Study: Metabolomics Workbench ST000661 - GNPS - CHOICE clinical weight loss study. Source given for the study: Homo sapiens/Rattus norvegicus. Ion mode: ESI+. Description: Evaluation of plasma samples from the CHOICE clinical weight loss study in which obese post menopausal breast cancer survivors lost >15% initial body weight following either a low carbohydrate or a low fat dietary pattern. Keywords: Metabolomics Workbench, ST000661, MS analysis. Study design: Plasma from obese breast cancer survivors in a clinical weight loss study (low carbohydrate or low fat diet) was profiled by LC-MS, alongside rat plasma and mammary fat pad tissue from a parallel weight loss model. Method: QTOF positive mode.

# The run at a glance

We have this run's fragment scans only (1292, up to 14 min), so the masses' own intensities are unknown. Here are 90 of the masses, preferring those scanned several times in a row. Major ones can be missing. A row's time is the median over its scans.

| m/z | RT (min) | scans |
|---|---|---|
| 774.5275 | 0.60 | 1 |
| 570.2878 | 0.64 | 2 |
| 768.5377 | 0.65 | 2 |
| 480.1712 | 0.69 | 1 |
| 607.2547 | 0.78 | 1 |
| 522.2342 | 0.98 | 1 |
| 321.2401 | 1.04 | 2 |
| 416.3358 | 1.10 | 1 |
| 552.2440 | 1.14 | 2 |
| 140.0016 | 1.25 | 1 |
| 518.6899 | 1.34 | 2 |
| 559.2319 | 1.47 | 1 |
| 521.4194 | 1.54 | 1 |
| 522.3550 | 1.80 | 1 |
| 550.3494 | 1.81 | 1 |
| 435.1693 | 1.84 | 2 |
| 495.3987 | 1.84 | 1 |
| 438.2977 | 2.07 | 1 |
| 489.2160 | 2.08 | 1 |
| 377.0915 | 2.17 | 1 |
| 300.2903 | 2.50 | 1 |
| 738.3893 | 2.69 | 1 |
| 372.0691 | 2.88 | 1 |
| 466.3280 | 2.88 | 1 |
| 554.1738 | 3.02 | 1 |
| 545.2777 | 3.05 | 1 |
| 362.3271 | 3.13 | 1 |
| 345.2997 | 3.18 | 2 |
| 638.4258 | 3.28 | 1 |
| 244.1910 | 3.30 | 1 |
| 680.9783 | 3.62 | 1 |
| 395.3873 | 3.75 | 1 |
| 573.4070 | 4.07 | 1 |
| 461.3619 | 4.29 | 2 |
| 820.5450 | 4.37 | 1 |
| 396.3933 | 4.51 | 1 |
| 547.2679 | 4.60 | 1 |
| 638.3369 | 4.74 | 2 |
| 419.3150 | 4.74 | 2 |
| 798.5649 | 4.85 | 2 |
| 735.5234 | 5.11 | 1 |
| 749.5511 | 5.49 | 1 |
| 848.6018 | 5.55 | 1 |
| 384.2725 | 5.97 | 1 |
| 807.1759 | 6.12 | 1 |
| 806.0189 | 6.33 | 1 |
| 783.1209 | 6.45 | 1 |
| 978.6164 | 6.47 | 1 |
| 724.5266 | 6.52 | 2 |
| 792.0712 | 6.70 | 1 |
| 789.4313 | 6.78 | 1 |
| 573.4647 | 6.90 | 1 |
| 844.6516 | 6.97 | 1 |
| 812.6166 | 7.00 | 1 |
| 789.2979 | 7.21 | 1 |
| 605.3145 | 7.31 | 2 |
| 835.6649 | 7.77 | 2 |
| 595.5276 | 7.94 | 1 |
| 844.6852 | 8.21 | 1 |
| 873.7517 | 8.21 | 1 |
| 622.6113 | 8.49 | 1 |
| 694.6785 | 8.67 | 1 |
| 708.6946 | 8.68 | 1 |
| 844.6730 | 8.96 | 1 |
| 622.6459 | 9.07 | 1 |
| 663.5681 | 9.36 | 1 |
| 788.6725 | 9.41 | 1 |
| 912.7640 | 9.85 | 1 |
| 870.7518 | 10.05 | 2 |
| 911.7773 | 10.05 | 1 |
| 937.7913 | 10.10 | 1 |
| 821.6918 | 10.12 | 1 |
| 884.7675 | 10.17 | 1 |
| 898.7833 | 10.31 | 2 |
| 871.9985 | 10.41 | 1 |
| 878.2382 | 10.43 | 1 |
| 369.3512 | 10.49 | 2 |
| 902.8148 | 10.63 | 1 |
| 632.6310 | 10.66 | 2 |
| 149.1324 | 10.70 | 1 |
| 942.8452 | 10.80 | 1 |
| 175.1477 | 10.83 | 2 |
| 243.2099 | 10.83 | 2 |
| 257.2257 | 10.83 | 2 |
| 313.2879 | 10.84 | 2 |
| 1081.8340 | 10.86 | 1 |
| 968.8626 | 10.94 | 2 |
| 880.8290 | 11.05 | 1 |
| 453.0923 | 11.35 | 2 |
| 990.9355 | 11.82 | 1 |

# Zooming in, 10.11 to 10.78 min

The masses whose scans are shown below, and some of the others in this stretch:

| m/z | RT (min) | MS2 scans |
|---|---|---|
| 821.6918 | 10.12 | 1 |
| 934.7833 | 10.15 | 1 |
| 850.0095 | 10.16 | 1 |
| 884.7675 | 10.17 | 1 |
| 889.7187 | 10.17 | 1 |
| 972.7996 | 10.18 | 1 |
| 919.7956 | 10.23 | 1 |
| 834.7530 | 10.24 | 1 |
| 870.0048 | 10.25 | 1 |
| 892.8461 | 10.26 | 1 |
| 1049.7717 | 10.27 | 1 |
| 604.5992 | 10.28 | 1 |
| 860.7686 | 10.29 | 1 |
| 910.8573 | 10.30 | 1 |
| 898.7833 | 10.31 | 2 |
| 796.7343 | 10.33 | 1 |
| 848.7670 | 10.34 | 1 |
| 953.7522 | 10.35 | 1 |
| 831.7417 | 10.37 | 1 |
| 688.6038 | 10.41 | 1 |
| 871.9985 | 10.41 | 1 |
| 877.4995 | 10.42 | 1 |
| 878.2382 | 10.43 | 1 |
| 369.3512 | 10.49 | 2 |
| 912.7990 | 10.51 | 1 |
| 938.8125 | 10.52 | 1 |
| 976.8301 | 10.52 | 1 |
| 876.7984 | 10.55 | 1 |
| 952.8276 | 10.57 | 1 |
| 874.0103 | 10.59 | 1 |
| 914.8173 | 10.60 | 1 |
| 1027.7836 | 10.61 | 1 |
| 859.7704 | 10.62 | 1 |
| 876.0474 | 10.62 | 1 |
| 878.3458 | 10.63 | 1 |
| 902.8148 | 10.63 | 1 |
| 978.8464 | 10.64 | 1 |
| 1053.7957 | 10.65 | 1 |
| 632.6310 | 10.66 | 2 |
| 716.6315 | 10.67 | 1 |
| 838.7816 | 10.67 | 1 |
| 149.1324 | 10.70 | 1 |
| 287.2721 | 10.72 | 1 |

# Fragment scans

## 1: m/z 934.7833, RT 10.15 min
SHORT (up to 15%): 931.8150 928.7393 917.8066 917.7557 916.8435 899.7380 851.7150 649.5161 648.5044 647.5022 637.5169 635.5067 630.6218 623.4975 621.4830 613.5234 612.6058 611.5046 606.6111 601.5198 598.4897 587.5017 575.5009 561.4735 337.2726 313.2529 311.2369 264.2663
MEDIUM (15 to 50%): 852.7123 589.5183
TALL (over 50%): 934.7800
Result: Ion formula C60H104NO6+; adduct and structure open. Likely class: Glycerolipids.
Peak assignments: 934.7800: precursor; 917.7557: C60H101O6+ (loss of NH3); 852.7123: C54H94NO6+ (loss of C6H10); 851.7150: C55H95O6+ (loss of C5H9N); 649.5161: C43H69O4+; 647.5022: C43H67O4+; 637.5169: C42H69O4+; 635.5067: C42H67O4+; 630.6218: C42H80NO2+; 611.5046: C40H67O4+; 606.6111: C44H78+•; 601.5198: C39H69O4+; 589.5183: C38H69O4+; 587.5017: C38H67O4+; 337.2726: C21H37O3+

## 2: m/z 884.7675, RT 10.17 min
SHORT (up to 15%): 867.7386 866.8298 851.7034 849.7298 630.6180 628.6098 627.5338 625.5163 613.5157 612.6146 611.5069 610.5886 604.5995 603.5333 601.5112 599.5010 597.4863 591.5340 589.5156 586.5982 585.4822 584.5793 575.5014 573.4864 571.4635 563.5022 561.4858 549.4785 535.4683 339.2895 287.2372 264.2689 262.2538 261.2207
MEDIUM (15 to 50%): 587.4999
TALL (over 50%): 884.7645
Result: Lipid: TG 53:5 (C56H98O6, [M+NH4]+).
Peak assignments: 884.7645: precursor; 867.7386: C56H99O6+ (loss of NH3); 849.7298: C56H97O5+ (loss of H2O + NH3); 630.6180: C42H80NO2+; 627.5338: C41H71O4+; 625.5163: C41H69O4+; 613.5157: C40H69O4+; 611.5069: C40H67O4+; 604.5995: C40H78NO2+; 603.5333: C39H71O4+; 599.5010: C39H67O4+; 597.4863: C39H65O4+; 591.5340: C38H71O4+; 589.5156: C38H69O4+; 587.4999: C38H67O4+; 584.5793: C40H74NO+; 575.5014: C37H67O4+; 573.4864: C37H65O4+; 563.5022: C36H67O4+; 561.4858: C36H65O4+; 339.2895: C21H39O3+; 287.2372: C20H31O+; 264.2689: C18H34N+; 262.2538: C18H32N+; 261.2207: C18H29O+

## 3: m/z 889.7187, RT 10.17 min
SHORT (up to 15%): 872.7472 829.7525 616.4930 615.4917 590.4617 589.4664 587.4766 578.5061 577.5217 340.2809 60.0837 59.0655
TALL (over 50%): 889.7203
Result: Comes out with scan 2, and together they fit one molecule, C56H98O6, as [M+NH4]+ there and [M+Na]+ here. So this ion is probably C56H98NaO6+.

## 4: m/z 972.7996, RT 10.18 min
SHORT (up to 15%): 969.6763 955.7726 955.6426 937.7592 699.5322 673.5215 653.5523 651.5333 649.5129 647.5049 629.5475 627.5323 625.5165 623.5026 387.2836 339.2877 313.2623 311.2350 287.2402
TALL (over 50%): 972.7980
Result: triacylglycerol; TG 60:10; C63H102O6; [M+NH4]+. Sum composition; the individual chains are not resolved.
Peak assignments: 972.7980: precursor; 955.7726: C63H103O6+ (loss of NH3); 937.7592: C63H101O5+ (loss of H2O + NH3); 699.5322: C47H71O4+; 673.5215: C45H69O4+; 653.5523: C43H73O4+; 651.5333: C43H71O4+; 647.5049: C43H67O4+; 629.5475: C41H73O4+; 627.5323: C41H71O4+; 625.5165: C41H69O4+; 623.5026: C41H67O4+; 339.2877: C21H39O3+

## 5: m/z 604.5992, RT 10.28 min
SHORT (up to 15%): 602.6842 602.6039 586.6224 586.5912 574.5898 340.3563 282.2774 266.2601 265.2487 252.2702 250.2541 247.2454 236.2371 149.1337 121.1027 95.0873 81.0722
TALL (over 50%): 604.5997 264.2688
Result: Level 3: Cer 18:1;O2/22:0 | C40H79NO3 | [M+H-H2O]+.
Peak assignments: 604.5997: precursor; 586.5912: C40H76NO+ (loss of H2O); 574.5898: C39H76NO+ (loss of CH2O); 340.3563: C22H46NO+; 264.2688: C18H34N+; 252.2702: C17H34N+; 250.2541: C17H32N+; 236.2371: C16H30N+; 149.1337: C11H17+

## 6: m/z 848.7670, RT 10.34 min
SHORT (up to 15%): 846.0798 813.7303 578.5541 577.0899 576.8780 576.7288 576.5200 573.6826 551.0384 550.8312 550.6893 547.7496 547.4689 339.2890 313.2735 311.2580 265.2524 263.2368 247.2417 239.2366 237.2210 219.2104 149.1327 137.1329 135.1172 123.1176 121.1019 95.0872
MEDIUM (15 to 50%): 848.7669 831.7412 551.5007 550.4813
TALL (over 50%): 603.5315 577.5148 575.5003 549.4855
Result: Level 3: TG 50:2 | C53H98O6 | [M+NH4]+.
Peak assignments: 848.7669: precursor; 831.7412: C53H99O6+ (loss of NH3); 603.5315: C39H71O4+; 578.5541: C37H72NO3+; 576.5200: C33H70NO6+; 575.5003: C37H67O4+; 551.5007: C35H67O4+; 550.4813: C34H64NO4+; 549.4855: C35H65O4+; 313.2735: C19H37O3+; 265.2524: C18H33O+; 239.2366: C16H31O+; 237.2210: C16H29O+

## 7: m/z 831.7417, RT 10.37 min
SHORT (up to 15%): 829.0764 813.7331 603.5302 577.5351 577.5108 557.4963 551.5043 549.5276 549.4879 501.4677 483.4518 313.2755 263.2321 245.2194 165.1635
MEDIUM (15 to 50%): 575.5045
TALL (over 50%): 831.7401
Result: Comes out with scan 6, and together they fit one molecule, C53H98O6, as [M+NH4]+ there and [M+H]+ here. The ion is then C53H99O6+.
Peak assignments: 831.7401: precursor; 813.7331: C53H97O5+ (loss of H2O); 575.5045: C37H67O4+; 551.5043: C35H67O4+; 549.5276: C36H69O3+; 549.4879: C35H65O4+; 501.4677: C34H61O2+

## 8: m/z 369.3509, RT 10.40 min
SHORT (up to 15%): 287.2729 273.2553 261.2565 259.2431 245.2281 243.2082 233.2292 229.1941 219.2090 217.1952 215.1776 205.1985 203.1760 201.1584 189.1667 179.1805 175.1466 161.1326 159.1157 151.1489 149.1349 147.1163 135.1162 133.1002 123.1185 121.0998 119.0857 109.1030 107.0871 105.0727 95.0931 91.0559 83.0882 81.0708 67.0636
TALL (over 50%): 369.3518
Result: Ion formula C27H45+; adduct and structure open. A better scan would help confirm this.

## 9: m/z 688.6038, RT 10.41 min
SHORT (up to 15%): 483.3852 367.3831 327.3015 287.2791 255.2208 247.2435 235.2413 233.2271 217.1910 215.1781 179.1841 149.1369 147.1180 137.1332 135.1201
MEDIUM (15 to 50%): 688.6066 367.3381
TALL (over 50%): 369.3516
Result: Lipid: CE 20:5 (C47H74O2, [M+NH4]+).
Peak assignments: 688.6066: precursor; 369.3516: C27H45+; 367.3381: C27H43+

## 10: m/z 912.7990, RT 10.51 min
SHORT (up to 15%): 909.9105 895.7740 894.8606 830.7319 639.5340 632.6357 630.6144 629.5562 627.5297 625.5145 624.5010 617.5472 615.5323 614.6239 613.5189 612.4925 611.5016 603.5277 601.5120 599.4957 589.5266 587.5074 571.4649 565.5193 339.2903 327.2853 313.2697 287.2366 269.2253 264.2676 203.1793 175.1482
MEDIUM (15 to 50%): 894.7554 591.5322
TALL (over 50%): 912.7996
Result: Lipid: TG 55:5 (C58H102O6, [M+NH4]+).
Peak assignments: 912.7996: precursor; 895.7740: C58H103O6+ (loss of NH3); 639.5340: C42H71O4+; 632.6357: C42H82NO2+; 617.5472: C40H73O4+; 615.5323: C40H71O4+; 614.6239: C42H80NO+; 613.5189: C40H69O4+; 611.5016: C40H67O4+; 591.5322: C38H71O4+; 565.5193: C36H69O4+; 339.2903: C21H39O3+; 287.2366: C20H31O+; 269.2253: C20H29+; 264.2676: C18H34N+; 203.1793: C15H23+

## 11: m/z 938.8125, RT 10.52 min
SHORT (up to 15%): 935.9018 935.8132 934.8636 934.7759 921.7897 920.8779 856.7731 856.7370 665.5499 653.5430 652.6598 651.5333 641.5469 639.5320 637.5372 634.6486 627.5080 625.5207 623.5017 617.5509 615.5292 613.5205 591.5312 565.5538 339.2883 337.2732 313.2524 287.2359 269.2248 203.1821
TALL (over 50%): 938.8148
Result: triacylglycerol; TG 57:6; C60H104O6; [M+NH4]+.
Peak assignments: 938.8148: precursor; 921.7897: C60H105O6+ (loss of NH3); 856.7731: C55H102NO5+ (loss of C5H6O); 856.7370: C54H98NO6+ (loss of C6H10); 665.5499: C44H73O4+; 652.6598: C42H86NO3+; 651.5333: C43H71O4+; 641.5469: C42H73O4+; 639.5320: C42H71O4+; 637.5372: C39H73O6+; 634.6486: C42H84NO2+; 625.5207: C41H69O4+; 623.5017: C41H67O4+; 617.5509: C40H73O4+; 613.5205: C40H69O4+; 591.5312: C38H71O4+; 565.5538: C37H73O3+; 339.2883: C21H39O3+; 337.2732: C21H37O3+; 313.2524: C22H33O+; 287.2359: C20H31O+

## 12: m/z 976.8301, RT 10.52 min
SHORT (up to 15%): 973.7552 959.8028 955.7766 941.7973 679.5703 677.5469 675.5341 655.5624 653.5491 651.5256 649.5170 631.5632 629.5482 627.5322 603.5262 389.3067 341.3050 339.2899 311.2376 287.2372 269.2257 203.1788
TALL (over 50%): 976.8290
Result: [M+NH4]+ of TG 60:8, C63H106O6 (rule-based lipid annotation).
Peak assignments: 976.8290: precursor; 959.8028: C63H107O6+ (loss of NH3); 941.7973: C63H105O5+ (loss of H2O + NH3); 679.5703: C45H75O4+; 677.5469: C45H73O4+; 675.5341: C45H71O4+; 655.5624: C43H75O4+; 653.5491: C43H73O4+; 651.5256: C42H69NO4+•; 649.5170: C43H69O4+; 631.5632: C41H75O4+; 629.5482: C41H73O4+; 627.5322: C41H71O4+; 389.3067: C25H41O3+; 341.3050: C21H41O3+; 339.2899: C21H39O3+; 311.2376: C22H31O+; 287.2372: C20H31O+; 269.2257: C20H29+; 203.1788: C15H23+

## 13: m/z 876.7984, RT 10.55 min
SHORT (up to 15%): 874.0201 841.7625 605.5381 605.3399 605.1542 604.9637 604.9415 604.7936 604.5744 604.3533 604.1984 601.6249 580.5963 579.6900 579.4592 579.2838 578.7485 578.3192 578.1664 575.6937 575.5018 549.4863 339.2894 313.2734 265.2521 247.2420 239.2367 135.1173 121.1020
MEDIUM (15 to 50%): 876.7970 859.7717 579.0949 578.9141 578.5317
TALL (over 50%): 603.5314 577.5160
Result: [M+NH4]+ of TG 52:2, C55H102O6 (rule-based lipid annotation).
Peak assignments: 876.7970: precursor; 859.7717: C55H103O6+ (loss of NH3); 603.5314: C39H71O4+; 579.4592: C35H63O6+; 577.5160: C37H69O4+; 575.5018: C37H67O4+; 339.2894: C21H39O3+; 265.2521: C18H33O+

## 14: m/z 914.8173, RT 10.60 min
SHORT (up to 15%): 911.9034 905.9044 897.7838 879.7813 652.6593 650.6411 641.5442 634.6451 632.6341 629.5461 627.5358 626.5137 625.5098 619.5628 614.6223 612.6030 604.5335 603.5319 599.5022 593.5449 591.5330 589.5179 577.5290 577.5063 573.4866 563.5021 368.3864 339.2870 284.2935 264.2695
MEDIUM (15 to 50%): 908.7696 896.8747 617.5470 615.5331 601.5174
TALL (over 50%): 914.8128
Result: Ion formula C58H108NO6+; adduct and structure open. Likely class: Glycerolipids.
Peak assignments: 914.8128: precursor; 652.6593: C42H86NO3+; 650.6411: C42H84NO3+; 634.6451: C46H82+•; 632.6341: C42H82NO2+; 627.5358: C41H71O4+; 617.5470: C40H73O4+; 615.5331: C40H71O4+; 614.6223: C42H80NO+; 603.5319: C39H71O4+; 601.5174: C39H69O4+; 591.5330: C38H71O4+; 589.5179: C38H69O4+; 264.2695: C18H34N+

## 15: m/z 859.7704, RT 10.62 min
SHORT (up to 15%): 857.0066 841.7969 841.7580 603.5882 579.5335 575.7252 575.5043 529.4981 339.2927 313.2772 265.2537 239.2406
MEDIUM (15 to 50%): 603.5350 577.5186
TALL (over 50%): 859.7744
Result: Appears at about the same time as scan 13, and together they fit one molecule, C55H102O6, as [M+NH4]+ there and [M+H]+ here. So this ion is probably C55H103O6+.
Peak assignments: 859.7744: precursor; 603.5350: C39H71O4+; 577.5186: C37H69O4+; 575.5043: C37H67O4+; 529.4981: C36H65O2+; 265.2537: C18H33O+

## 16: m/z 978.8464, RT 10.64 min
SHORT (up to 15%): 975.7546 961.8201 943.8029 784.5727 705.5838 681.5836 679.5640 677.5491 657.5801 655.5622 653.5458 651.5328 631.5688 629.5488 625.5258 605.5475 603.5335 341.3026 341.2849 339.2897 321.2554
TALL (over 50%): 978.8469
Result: [M+NH4]+ of TG 60:7, C63H108O6 (rule-based lipid annotation).
Peak assignments: 978.8469: precursor; 961.8201: C63H109O6+ (loss of NH3); 705.5838: C47H77O4+; 681.5836: C45H77O4+; 679.5640: C45H75O4+; 677.5491: C45H73O4+; 657.5801: C43H77O4+; 655.5622: C43H75O4+; 651.5328: C43H71O4+; 631.5688: C41H75O4+; 629.5488: C41H73O4+; 605.5475: C39H73O4+; 603.5335: C39H71O4+; 341.2849: C24H37O+; 339.2897: C21H39O3+

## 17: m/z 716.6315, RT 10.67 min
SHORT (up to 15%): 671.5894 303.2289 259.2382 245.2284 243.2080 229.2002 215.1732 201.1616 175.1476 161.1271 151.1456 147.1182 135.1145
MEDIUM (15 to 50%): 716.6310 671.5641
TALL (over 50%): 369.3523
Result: Ion formula C49H82NO2+; adduct and structure open. Likely class: Steroids and steroid derivatives. A better scan would help confirm this.
Peak assignments: 716.6310: precursor; 369.3523: C27H45+

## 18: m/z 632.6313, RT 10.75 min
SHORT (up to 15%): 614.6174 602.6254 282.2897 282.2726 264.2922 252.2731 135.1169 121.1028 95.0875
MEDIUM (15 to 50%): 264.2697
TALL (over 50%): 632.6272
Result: The fragments point to ceramide: Cer 18:1;O2/24:0, C42H83NO3, [M+H-H2O]+.
Peak assignments: 632.6272: precursor; 602.6254: C41H80NO+ (loss of CH2O); 264.2697: C18H34N+; 135.1169: C10H15+

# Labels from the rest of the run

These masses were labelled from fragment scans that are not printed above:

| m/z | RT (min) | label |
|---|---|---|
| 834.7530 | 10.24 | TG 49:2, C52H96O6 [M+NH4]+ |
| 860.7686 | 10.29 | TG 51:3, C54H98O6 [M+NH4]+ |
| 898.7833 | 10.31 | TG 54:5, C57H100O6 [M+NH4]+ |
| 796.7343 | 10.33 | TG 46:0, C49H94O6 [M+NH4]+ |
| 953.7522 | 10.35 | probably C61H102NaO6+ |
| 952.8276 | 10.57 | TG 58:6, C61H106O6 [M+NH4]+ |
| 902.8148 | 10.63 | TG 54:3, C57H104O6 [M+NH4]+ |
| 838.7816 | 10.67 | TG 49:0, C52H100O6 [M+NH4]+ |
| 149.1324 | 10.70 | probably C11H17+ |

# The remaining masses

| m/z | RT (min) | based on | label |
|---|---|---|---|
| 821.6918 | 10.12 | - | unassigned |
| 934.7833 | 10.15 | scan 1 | C60H104NO6+ |
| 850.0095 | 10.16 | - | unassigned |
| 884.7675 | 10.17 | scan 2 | TG 53:5, C56H98O6 [M+NH4]+ |
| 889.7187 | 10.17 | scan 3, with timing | probably [M+Na]+ of the molecule that gives 884.7675 (TG 53:5) |
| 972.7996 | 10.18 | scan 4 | TG 60:10, C63H102O6 [M+NH4]+ |
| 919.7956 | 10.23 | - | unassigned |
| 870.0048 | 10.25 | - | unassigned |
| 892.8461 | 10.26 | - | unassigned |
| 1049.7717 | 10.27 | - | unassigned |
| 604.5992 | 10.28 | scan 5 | Cer 18:1;O2/22:0, C40H79NO3 [M+H-H2O]+ |
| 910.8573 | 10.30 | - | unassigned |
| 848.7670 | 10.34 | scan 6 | TG 50:2, C53H98O6 [M+NH4]+ |
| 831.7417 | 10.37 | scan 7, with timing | probably [M+H]+ of the molecule that gives 848.7670 (TG 50:2) |
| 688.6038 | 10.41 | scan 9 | CE 20:5, C47H74O2 [M+NH4]+ |
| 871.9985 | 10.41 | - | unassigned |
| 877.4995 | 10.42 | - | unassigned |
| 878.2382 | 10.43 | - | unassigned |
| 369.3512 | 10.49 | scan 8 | probably C27H45+ |
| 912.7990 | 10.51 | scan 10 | TG 55:5, C58H102O6 [M+NH4]+ |
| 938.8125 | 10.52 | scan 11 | TG 57:6, C60H104O6 [M+NH4]+ |
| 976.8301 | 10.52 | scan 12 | TG 60:8, C63H106O6 [M+NH4]+ |
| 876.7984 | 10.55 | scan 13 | TG 52:2, C55H102O6 [M+NH4]+ |
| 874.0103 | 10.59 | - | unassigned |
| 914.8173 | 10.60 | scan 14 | C58H108NO6+ |
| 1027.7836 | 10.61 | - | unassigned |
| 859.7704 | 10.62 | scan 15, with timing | probably [M+H]+ of the molecule that gives 876.7984 (TG 52:2) |
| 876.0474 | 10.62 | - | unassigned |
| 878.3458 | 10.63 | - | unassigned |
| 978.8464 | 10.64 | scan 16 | TG 60:7, C63H108O6 [M+NH4]+ |
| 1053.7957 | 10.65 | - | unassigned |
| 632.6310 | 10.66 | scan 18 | Cer 18:1;O2/24:0, C42H83NO3 [M+H-H2O]+ |
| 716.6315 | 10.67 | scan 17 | probably C49H82NO2+ |
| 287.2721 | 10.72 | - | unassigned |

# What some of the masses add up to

- At 10.17 min, 2 masses probably come from one molecule, TG 53:5 (C56H98O6): 884.7675 [M+NH4]+ and 889.7187 [M+Na]+.
- At 10.34 min, 2 masses probably come from one molecule, TG 50:2 (C53H98O6): 848.7670 [M+NH4]+ and 831.7417 [M+H]+.
- At 10.55 min, 2 masses probably come from one molecule, TG 52:2 (C55H102O6): 876.7984 [M+NH4]+ and 859.7704 [M+H]+.